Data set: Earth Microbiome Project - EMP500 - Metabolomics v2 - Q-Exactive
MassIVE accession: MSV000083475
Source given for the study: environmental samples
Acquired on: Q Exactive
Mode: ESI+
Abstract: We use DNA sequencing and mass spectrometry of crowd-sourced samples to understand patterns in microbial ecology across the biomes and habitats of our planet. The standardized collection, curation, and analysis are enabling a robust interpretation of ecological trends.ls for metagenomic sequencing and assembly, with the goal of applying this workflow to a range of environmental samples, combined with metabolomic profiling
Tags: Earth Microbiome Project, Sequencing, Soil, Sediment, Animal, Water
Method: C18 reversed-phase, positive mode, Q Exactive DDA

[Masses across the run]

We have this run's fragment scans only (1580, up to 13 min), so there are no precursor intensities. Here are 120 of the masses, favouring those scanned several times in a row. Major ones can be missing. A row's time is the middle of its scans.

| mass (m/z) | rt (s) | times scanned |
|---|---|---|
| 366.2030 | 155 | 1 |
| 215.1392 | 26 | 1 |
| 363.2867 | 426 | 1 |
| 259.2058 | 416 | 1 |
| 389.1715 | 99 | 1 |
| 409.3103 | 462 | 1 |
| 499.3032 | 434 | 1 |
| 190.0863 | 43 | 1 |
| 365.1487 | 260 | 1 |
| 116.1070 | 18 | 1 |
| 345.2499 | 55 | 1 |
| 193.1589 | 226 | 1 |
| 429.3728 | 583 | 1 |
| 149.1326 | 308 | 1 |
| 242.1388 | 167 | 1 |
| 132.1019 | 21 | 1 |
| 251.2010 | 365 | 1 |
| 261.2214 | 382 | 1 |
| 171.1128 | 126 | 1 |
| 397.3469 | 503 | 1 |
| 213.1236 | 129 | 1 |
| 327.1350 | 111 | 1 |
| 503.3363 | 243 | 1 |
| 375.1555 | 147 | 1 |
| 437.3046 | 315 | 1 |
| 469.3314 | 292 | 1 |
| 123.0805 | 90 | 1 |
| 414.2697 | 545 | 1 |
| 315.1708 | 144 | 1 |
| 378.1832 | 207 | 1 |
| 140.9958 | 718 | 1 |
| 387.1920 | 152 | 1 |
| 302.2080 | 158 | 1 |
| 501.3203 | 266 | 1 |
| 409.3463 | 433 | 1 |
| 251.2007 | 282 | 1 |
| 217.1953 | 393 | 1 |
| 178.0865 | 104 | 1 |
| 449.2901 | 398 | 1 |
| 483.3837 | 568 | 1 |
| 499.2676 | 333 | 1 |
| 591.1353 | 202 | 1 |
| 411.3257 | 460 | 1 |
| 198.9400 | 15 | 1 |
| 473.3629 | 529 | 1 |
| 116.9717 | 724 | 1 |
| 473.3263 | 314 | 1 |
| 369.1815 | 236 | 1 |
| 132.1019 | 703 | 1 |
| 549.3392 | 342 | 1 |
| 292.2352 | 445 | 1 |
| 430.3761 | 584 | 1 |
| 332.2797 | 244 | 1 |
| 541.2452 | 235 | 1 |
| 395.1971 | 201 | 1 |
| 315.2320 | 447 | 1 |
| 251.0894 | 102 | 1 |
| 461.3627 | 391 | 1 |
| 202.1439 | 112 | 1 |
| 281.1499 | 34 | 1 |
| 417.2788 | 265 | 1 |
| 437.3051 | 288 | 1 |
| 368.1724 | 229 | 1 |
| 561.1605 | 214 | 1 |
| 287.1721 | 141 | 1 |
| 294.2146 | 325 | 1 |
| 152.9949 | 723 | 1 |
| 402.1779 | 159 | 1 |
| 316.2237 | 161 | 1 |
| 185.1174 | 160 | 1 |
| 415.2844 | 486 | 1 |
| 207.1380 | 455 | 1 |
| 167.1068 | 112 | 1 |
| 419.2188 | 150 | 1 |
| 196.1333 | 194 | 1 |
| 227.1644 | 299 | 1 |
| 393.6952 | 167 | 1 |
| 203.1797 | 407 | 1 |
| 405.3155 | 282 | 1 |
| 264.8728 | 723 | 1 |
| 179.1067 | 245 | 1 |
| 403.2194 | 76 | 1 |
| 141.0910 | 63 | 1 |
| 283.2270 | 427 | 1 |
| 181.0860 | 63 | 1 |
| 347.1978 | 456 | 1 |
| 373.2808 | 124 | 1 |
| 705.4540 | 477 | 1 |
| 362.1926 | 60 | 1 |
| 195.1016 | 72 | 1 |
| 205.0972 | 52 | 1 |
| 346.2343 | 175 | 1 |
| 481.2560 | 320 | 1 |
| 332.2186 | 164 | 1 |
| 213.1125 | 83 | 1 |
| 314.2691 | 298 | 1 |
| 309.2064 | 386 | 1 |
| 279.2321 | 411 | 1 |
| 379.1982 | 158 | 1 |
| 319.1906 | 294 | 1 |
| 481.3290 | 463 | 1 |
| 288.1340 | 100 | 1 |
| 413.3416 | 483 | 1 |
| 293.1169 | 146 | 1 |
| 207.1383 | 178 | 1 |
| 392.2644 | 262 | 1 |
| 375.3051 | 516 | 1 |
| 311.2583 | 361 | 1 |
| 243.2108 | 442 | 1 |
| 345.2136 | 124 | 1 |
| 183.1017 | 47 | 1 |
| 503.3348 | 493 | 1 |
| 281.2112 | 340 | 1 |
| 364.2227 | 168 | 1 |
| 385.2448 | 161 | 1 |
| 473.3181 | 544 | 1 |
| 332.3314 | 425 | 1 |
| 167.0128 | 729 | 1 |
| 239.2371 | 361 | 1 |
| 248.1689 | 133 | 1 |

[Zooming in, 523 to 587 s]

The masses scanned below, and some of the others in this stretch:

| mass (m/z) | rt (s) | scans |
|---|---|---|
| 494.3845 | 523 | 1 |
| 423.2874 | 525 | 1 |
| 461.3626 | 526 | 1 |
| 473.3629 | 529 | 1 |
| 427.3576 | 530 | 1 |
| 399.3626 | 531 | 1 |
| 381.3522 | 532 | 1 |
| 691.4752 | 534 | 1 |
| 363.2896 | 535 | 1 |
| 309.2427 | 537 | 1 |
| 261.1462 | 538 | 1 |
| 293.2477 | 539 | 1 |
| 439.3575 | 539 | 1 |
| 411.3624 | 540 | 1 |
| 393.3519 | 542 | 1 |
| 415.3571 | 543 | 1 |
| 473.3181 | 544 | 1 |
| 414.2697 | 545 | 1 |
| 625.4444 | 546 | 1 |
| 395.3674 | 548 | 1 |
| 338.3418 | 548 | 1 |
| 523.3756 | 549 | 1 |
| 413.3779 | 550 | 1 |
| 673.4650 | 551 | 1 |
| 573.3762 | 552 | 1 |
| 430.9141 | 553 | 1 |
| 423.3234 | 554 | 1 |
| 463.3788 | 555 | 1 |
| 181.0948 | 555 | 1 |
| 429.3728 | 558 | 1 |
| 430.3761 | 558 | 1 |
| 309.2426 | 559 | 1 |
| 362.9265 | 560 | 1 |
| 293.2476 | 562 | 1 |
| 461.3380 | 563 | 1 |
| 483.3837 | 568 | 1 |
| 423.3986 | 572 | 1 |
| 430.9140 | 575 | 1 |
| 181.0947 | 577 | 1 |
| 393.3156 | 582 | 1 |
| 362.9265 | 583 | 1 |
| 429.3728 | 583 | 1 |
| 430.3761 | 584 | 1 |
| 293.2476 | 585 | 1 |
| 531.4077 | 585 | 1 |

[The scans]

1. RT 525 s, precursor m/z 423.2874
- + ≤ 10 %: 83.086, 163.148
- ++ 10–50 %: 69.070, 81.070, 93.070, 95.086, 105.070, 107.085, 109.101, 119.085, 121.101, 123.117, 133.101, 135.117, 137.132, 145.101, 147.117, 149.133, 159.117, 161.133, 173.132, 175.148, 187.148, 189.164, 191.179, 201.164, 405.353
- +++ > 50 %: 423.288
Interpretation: Ranked ion formulas (unconfirmed): C21H44O6P+, score 0.66; C26H40NaO3+, score 0.12. Top candidate: [M+H]+ of C21H43O6P. Assuming C21H44O6P+: peaks explained: 201.164 C15H21+, 191.179 C14H23+, 189.164 C14H21+, 187.148 C14H19+, 175.148 C13H19+, 173.132 C13H17+, 163.148 C12H19+, 161.133 C12H17+, 159.117 C12H15+, 149.133 C11H17+, 145.101 C11H13+, 137.132 C10H17+, 123.117 C9H15+, 119.085 C9H11+, 109.101 C8H13+, 107.085 C8H11+, 105.070 C8H9+, 95.086 C7H11+, 93.070 C7H9+, 83.086 C6H11+, 81.070 C6H9+, 69.070 C5H9+.

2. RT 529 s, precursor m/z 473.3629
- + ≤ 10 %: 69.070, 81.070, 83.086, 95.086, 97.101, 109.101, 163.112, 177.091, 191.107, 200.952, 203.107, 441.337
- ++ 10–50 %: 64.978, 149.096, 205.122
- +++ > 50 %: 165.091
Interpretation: Tentative composition C30H49O4+. This ion alone may not settle the call.
Fragment ions:
  69.070: C5H9+
  81.070: C6H9+
  83.086: C6H11+
  95.086: C7H11+
  97.101: C7H13+
  109.101: C8H13+
  149.096: C10H13O+
  163.112: C11H15O+
  165.091: C10H13O2+
  177.091: C11H13O2+
  191.107: C12H15O2+
  203.107: C13H15O2+
  205.122: C13H17O2+
  441.337: C29H45O3+

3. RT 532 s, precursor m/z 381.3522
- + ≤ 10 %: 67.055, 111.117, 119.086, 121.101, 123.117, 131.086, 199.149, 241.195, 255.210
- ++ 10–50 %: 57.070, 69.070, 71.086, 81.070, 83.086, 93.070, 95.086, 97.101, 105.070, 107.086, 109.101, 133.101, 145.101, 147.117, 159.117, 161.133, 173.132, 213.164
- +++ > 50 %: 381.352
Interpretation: Likely formula C28H48O2 ([M+H-2H2O]+, ion C28H45+). Class: Steroids and steroid derivatives.
Structure candidates for C28H48O2 [M+H-2H2O]+, most likely first:
  CC(C)C(C)CCC(C)C1CCC2C3C(O)C=C4CC(O)CCC4(C)C3CCC12C (0.10)
  something else (0.90)
Fragment ions:
  57.070: C4H9+
  67.055: C5H7+
  69.070: C5H9+
  71.086: C5H11+
  81.070: C6H9+
  83.086: C6H11+
  93.070: C7H9+
  95.086: C7H11+
  97.101: C7H13+
  105.070: C8H9+
  107.086: C8H11+
  109.101: C8H13+
  111.117: C8H15+
  119.086: C9H11+
  123.117: C9H15+
  131.086: C10H11+
  145.101: C11H13+
  159.117: C12H15+
  161.133: C12H17+
  173.132: C13H17+
  199.149: C15H19+
  213.164: C16H21+
  241.195: C18H25+
  255.210: C19H27+
  381.352: C28H45+ (precursor)

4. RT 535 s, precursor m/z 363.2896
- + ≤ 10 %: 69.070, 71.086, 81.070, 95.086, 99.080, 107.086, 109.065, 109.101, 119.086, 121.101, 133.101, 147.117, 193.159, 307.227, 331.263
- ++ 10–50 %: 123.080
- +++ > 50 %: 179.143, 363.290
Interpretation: [M+H]+ of C23H38O3; a weak lead is methyl 11-(3,4-dimethyl-5-pentylfuran-2-yl)undec-10-enoate, CCCCCc1oc(C=CCCCCCCCCC(=O)OC)c(C)c1C or something close to it.
Structure candidates for C23H38O3 [M+H]+, most likely first:
  methyl 11-(3,4-dimethyl-5-pentylfuran-2-yl)undec-10-enoate, CCCCCc1oc(C=CCCCCCCCCC(=O)OC)c(C)c1C (0.36)
  something else (0.64)
Fragment ions:
  71.086: C5H11+
  81.070: C6H9+
  95.086: C7H11+
  109.065: C7H9O+
  123.080: C8H11O+
  179.143: C12H19O+
  307.227: C19H31O3+
  331.263: C22H35O2+
  363.290: C23H39O3+ (precursor)

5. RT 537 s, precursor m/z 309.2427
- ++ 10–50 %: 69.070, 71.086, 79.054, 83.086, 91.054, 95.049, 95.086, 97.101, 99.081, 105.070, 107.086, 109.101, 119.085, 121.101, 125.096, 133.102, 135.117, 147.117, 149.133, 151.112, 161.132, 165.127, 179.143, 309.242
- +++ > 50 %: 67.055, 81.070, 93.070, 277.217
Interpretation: A weak lead: FA 18:3;O methyl ester, C19H32O3, [M+H]+.
Fragment ions:
  67.055: C5H7+
  69.070: C5H9+
  71.086: C5H11+
  79.054: C6H7+
  81.070: C6H9+
  83.086: C6H11+
  91.054: C7H7+
  93.070: C7H9+
  95.049: C6H7O+
  95.086: C7H11+
  97.101: C7H13+
  99.081: C6H11O+
  105.070: C8H9+
  107.086: C8H11+
  109.101: C8H13+
  119.085: C9H11+
  125.096: C8H13O+
  149.133: C11H17+
  151.112: C10H15O+
  161.132: C12H17+
  165.127: C11H17O+
  179.143: C12H19O+
  277.217: C18H29O2+
  309.242: C19H33O3+ (precursor)

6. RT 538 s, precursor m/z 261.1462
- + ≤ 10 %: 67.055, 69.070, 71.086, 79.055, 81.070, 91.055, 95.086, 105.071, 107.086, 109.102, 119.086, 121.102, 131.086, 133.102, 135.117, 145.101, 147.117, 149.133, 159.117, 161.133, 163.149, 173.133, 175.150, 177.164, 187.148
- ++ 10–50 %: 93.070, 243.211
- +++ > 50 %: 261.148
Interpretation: Tentative composition C14H22NaO3+.
Fragment ions:
  67.055: C5H7+
  69.070: C5H9+
  71.086: C5H11+
  79.055: C6H7+
  81.070: C6H9+
  91.055: C7H7+
  93.070: C7H9+
  95.086: C7H11+
  105.071: C8H9+
  107.086: C8H11+
  109.102: C8H13+
  119.086: C9H11+
  131.086: C10H11+
  145.101: C11H13+
  149.133: C11H17+
  159.117: C12H15+
  161.133: C12H17+
  163.149: C12H19+
  173.133: C13H17+
  177.164: C13H21+
  187.148: C14H19+
  261.148: C14H22NaO3+ (precursor)

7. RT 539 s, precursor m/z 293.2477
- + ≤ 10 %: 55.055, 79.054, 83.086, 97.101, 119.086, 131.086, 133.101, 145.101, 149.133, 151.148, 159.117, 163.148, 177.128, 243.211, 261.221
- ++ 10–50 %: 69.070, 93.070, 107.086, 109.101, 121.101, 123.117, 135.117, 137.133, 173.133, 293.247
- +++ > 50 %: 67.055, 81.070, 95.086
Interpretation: A weak lead: FA 18:3 methyl ester, C19H32O2, [M+H]+.
Fragment ions:
  55.055: C4H7+
  67.055: C5H7+
  69.070: C5H9+
  79.054: C6H7+
  81.070: C6H9+
  83.086: C6H11+
  93.070: C7H9+
  95.086: C7H11+
  97.101: C7H13+
  107.086: C8H11+
  109.101: C8H13+
  119.086: C9H11+
  123.117: C9H15+
  131.086: C10H11+
  137.133: C10H17+
  145.101: C11H13+
  149.133: C11H17+
  151.148: C11H19+
  159.117: C12H15+
  163.148: C12H19+
  177.128: C12H17O+
  243.211: C18H27+
  261.221: C18H29O+
  293.247: C19H33O2+ (precursor)

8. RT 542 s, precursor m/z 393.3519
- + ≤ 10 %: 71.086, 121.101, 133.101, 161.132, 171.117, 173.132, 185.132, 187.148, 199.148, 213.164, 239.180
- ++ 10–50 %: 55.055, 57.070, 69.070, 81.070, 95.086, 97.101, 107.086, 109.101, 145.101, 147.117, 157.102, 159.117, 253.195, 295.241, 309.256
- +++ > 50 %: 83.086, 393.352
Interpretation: Tentative composition C29H45+.
Structure candidates, most likely first:
  7alpha-Hydroxystigmasterol, CCC(C=CC(C)C1CCC2C3C(O)C=C4CC(O)CCC4(C)C3CCC12C)C(C)C as [M+H-2H2O]+ (0.08)
  CCC(C=CC(C)C1CCC2C3C=CC4=CC=CCC4(C)C3CCC12C)C(C)C as [M+H]+ (0.05)
  CCC(C=CC(C)C1CCC2C3CC=C4CC(O)CC(O)C4(C)C3CCC12C)C(C)C as [M+H-2H2O]+ (0.05)
  something else (0.82)
Fragment ions:
  55.055: C4H7+
  57.070: C4H9+
  69.070: C5H9+
  71.086: C5H11+
  81.070: C6H9+
  83.086: C6H11+
  95.086: C7H11+
  97.101: C7H13+
  107.086: C8H11+
  109.101: C8H13+
  145.101: C11H13+
  157.102: C12H13+
  159.117: C12H15+
  161.132: C12H17+
  171.117: C13H15+
  173.132: C13H17+
  185.132: C14H17+
  187.148: C14H19+
  199.148: C15H19+
  213.164: C16H21+
  239.180: C18H23+
  253.195: C19H25+
  393.352: C29H45+ (precursor)

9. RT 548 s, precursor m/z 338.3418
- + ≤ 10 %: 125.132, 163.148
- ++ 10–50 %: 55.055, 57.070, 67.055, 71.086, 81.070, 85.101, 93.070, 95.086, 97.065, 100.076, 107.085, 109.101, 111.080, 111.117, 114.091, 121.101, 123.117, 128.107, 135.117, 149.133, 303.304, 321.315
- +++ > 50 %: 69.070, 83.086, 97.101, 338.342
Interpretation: Likely formula C22H43NO ([M+H]+, ion C22H44NO+).
Fragment ions:
  55.055: C4H7+
  57.070: C4H9+
  67.055: C5H7+
  69.070: C5H9+
  71.086: C5H11+
  81.070: C6H9+
  83.086: C6H11+
  85.101: C6H13+
  93.070: C7H9+
  95.086: C7H11+
  97.065: C6H9O+
  97.101: C7H13+
  100.076: C5H10NO+
  107.085: C8H11+
  109.101: C8H13+
  111.080: C7H11O+
  111.117: C8H15+
  114.091: C6H12NO+
  123.117: C9H15+
  125.132: C9H17+
  128.107: C7H14NO+
  149.133: C11H17+
  163.148: C12H19+
  303.304: C22H39+
  321.315: C22H41O+
  338.342: C22H44NO+ (precursor)

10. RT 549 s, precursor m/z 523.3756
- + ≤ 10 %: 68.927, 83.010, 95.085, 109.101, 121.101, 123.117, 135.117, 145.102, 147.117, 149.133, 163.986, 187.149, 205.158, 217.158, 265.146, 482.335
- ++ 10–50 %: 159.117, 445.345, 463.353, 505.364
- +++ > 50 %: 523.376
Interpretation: Tentative composition C32H52NaO4+.
Fragment ions:
  83.010: C2H4NaO2+
  95.085: C7H11+
  109.101: C8H13+
  123.117: C9H15+
  145.102: C11H13+
  149.133: C11H17+
  159.117: C12H15+
  205.158: C14H21O+
  523.376: C32H52NaO4+ (precursor)

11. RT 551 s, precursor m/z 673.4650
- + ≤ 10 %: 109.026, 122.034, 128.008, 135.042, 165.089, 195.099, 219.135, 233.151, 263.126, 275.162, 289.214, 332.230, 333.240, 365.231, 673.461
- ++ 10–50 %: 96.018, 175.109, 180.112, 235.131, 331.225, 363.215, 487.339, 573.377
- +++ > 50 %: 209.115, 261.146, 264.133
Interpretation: Ranked ion formulas (unconfirmed): C38H66NaO8+, score 0.35.

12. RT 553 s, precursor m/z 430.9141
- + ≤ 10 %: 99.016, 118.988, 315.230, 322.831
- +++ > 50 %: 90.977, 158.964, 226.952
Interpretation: Likely salt cluster ion.

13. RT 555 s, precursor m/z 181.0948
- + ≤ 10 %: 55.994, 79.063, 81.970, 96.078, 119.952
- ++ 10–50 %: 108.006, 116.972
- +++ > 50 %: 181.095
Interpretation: Composition C7H14N2NaO2+; not identified further. A better scan would help confirm this.

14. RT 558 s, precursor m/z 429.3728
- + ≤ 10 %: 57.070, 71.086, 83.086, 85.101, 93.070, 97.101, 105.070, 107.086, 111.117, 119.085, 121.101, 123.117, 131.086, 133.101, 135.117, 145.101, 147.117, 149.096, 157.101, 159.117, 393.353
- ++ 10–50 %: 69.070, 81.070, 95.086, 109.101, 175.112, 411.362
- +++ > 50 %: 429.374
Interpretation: [M+H]+ of C29H48O2; a weak lead is CCC(CCC(C)C1CCC2C3C(=O)C=C4CC(O)CCC4(C)C3CCC12C)C(C)C or something close to it. Class: Steroids and steroid derivatives.
Structure candidates for C29H48O2 [M+H]+, most likely first:
  CCC(CCC(C)C1CCC2C3C(=O)C=C4CC(O)CCC4(C)C3CCC12C)C(C)C (0.46)
  Stigmastane-3,6-dione, CCC(CCC(C)C1CCC2C3CC(=O)C4CC(=O)CCC4(C)C3CCC12C)C(C)C (0.08)
  CCC(CCC(C)C1CCC2C3C(C=O)=C4CC(O)CCC4(C)C3CCC12C)C(C)C (0.04)
  CCC(CCC(C)C1CCC2C3C(=O)C(=O)C4CCCCC4(C)C3CCC12C)C(C)C (0.03)
  something else (0.39)
Fragment ions:
  57.070: C4H9+
  69.070: C5H9+
  71.086: C5H11+
  81.070: C6H9+
  83.086: C6H11+
  85.101: C6H13+
  93.070: C7H9+
  95.086: C7H11+
  97.101: C7H13+
  105.070: C8H9+
  107.086: C8H11+
  109.101: C8H13+
  111.117: C8H15+
  119.085: C9H11+
  123.117: C9H15+
  131.086: C10H11+
  145.101: C11H13+
  149.096: C10H13O+
  157.101: C12H13+
  159.117: C12H15+
  175.112: C12H15O+
  393.353: C29H45+
  411.362: C29H47O+
  429.374: C29H49O2+ (precursor)

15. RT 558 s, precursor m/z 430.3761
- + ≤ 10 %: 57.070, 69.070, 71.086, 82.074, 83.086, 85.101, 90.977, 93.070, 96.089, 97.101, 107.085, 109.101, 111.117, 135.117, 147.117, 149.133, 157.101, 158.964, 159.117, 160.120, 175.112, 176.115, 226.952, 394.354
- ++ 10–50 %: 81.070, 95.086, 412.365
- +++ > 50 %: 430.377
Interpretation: Likely formula C29H48O2 ([M+H]+, ion C29H49O2+). The selected precursor is its M+1 isotope peak.

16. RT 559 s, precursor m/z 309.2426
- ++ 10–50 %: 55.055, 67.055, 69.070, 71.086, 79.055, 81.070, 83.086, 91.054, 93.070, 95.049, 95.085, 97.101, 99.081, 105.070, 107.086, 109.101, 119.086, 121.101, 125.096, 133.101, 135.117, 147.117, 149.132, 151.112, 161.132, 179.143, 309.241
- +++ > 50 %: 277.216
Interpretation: Likely the lipid FA 18:3;O methyl ester (C19H32O3, [M+H]+).
Fragment ions:
  55.055: C4H7+
  67.055: C5H7+
  69.070: C5H9+
  71.086: C5H11+
  79.055: C6H7+
  81.070: C6H9+
  83.086: C6H11+
  91.054: C7H7+
  93.070: C7H9+
  95.049: C6H7O+
  95.085: C7H11+
  97.101: C7H13+
  99.081: C6H11O+
  105.070: C8H9+
  107.086: C8H11+
  109.101: C8H13+
  119.086: C9H11+
  125.096: C8H13O+
  149.132: C11H17+
  151.112: C10H15O+
  161.132: C12H17+
  179.143: C12H19O+
  277.216: C18H29O2+
  309.241: C19H33O3+ (precursor)

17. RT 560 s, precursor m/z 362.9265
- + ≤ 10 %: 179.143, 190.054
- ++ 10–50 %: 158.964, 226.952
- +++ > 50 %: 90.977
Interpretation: Likely salt cluster ion.

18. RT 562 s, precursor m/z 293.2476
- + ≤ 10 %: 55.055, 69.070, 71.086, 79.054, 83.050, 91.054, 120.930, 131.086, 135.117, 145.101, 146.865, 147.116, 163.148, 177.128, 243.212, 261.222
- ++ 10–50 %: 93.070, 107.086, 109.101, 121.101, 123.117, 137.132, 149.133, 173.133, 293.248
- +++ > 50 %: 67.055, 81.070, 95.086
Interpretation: A weak lead: FA 18:3 methyl ester, C19H32O2, [M+H]+.
Fragment ions:
  55.055: C4H7+
  67.055: C5H7+
  69.070: C5H9+
  71.086: C5H11+
  79.054: C6H7+
  81.070: C6H9+
  83.050: C5H7O+
  91.054: C7H7+
  93.070: C7H9+
  95.086: C7H11+
  107.086: C8H11+
  109.101: C8H13+
  123.117: C9H15+
  131.086: C10H11+
  137.132: C10H17+
  145.101: C11H13+
  149.133: C11H17+
  163.148: C12H19+
  177.128: C12H17O+
  243.212: C18H27+
  261.222: C18H29O+
  293.248: C19H33O2+ (precursor)

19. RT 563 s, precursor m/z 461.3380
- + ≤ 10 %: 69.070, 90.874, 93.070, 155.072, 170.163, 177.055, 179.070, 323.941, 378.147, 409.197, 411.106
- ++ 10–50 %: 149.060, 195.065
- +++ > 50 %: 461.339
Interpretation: Fragments with one fitting formula: 93.070 C7H9+, 69.070 C5H9+.

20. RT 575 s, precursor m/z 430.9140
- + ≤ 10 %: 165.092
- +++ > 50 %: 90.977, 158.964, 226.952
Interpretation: Likely salt cluster ion.

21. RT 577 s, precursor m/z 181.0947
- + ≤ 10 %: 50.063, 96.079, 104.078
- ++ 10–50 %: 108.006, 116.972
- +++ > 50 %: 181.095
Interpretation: Likely formula C7H14N2O2 ([M+Na]+, ion C7H14N2NaO2+).

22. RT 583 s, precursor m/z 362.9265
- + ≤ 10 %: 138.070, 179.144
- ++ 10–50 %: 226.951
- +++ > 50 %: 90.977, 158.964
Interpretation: Likely salt cluster ion.

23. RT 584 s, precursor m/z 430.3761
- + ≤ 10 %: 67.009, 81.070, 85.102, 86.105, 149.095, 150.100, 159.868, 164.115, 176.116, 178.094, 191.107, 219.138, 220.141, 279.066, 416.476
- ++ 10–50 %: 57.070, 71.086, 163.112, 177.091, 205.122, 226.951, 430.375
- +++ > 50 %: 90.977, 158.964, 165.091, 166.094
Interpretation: Tentative composition C29H49O2+. The selected precursor is its M+1 isotope peak.

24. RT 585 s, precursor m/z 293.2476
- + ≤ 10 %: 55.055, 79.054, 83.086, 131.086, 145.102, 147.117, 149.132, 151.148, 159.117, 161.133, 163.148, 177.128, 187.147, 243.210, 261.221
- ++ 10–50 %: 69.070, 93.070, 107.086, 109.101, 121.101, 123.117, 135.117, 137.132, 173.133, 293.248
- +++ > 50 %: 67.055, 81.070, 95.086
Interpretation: A weak lead: FA 18:3 methyl ester, C19H32O2, [M+H]+.
Fragment ions:
  55.055: C4H7+
  67.055: C5H7+
  69.070: C5H9+
  79.054: C6H7+
  81.070: C6H9+
  83.086: C6H11+
  93.070: C7H9+
  95.086: C7H11+
  107.086: C8H11+
  109.101: C8H13+
  123.117: C9H15+
  131.086: C10H11+
  137.132: C10H17+
  145.102: C11H13+
  149.132: C11H17+
  151.148: C11H19+
  159.117: C12H15+
  161.133: C12H17+
  163.148: C12H19+
  177.128: C12H17O+
  243.210: C18H27+
  261.221: C18H29O+
  293.248: C19H33O2+ (precursor)

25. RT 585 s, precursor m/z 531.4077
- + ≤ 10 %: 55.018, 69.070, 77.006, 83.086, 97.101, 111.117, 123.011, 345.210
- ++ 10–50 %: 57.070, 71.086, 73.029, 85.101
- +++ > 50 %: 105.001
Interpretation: [M+H]+ of C30H58O5S; probably CCCCCCCCCCCCOC(=O)CCSCCC(=O)OCCCCCCC(O)CCCCC or a near isomer. Class: Carboxylic acids and derivatives.
Fragment ions:
  57.070: C4H9+
  69.070: C5H9+
  71.086: C5H11+
  73.029: C3H5O2+
  77.006: C2H5OS+
  83.086: C6H11+
  85.101: C6H13+
  97.101: C7H13+
  105.001: C3H5O2S+
  111.117: C8H15+
  123.011: C3H7O3S+
  345.210: C18H33O4S+

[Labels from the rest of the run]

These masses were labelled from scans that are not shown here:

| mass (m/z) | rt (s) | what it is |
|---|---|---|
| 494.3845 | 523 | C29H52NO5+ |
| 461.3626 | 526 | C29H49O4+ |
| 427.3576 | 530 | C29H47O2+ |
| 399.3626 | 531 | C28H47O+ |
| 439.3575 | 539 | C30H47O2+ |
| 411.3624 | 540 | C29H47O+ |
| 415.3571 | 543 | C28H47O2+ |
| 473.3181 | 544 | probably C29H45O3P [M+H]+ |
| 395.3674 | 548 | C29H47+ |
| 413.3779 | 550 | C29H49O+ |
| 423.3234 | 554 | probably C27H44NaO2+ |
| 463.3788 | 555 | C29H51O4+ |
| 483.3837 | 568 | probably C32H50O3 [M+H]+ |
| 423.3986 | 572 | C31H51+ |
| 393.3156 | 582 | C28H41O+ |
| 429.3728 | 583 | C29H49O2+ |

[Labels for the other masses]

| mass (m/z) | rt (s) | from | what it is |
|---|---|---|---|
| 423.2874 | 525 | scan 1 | not assigned |
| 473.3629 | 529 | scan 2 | tentatively C30H49O4+ |
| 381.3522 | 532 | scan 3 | probably C28H48O2 [M+H-2H2O]+ |
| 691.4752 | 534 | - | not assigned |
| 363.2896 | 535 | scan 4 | tentatively methyl 11-(3,4-dimethyl-5-pentylfuran-2-yl)undec-10-enoate or an isomer, C23H38O3 [M+H]+ |
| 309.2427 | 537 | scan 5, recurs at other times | tentatively FA 18:3;O methyl ester, C19H32O3 [M+H]+ (perhaps background, or a peak's tail) |
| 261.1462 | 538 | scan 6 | tentatively C14H22NaO3+ |
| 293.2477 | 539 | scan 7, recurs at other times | tentatively FA 18:3 methyl ester, C19H32O2 [M+H]+ (perhaps background, or a peak's tail) |
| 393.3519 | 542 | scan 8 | tentatively C29H45+ |
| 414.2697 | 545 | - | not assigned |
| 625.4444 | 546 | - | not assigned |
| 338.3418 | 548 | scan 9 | probably C22H43NO [M+H]+ |
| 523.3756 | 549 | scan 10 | tentatively C32H52NaO4+ |
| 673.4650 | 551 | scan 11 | not assigned |
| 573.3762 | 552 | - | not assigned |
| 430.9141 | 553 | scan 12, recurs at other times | probably a salt cluster ion (perhaps background, or a peak's tail) |
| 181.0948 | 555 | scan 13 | probably C7H14N2NaO2+ |
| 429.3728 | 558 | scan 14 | tentatively CCC(CCC(C)C1CCC2C3C(=O)C=C4CC(O)CCC4(C)C3CCC12C)C(C)C or an isomer, C29H48O2 [M+H]+ |
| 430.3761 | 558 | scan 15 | perhaps an isotope peak of C29H49O2+ |
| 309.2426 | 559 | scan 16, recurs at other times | likely FA 18:3;O methyl ester, C19H32O3 [M+H]+ (perhaps background, or a peak's tail) |
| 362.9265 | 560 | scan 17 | probably a salt cluster ion |
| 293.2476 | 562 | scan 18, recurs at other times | tentatively FA 18:3 methyl ester, C19H32O2 [M+H]+ (perhaps background, or a peak's tail) |
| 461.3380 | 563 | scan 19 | not assigned |
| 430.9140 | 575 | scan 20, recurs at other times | probably a salt cluster ion (perhaps background, or a peak's tail) |
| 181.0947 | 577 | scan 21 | probably C7H14N2O2 [M+Na]+ |
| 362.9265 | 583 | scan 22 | probably a salt cluster ion |
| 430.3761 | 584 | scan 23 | perhaps an isotope peak of C29H49O2+ |
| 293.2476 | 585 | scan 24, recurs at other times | tentatively FA 18:3 methyl ester, C19H32O2 [M+H]+ (perhaps background, or a peak's tail) |
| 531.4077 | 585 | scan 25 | likely CCCCCCCCCCCCOC(=O)CCSCCC(=O)OCCCCCCC(O)CCCCC or an isomer, C30H58O5S [M+H]+, usually a lab contaminant |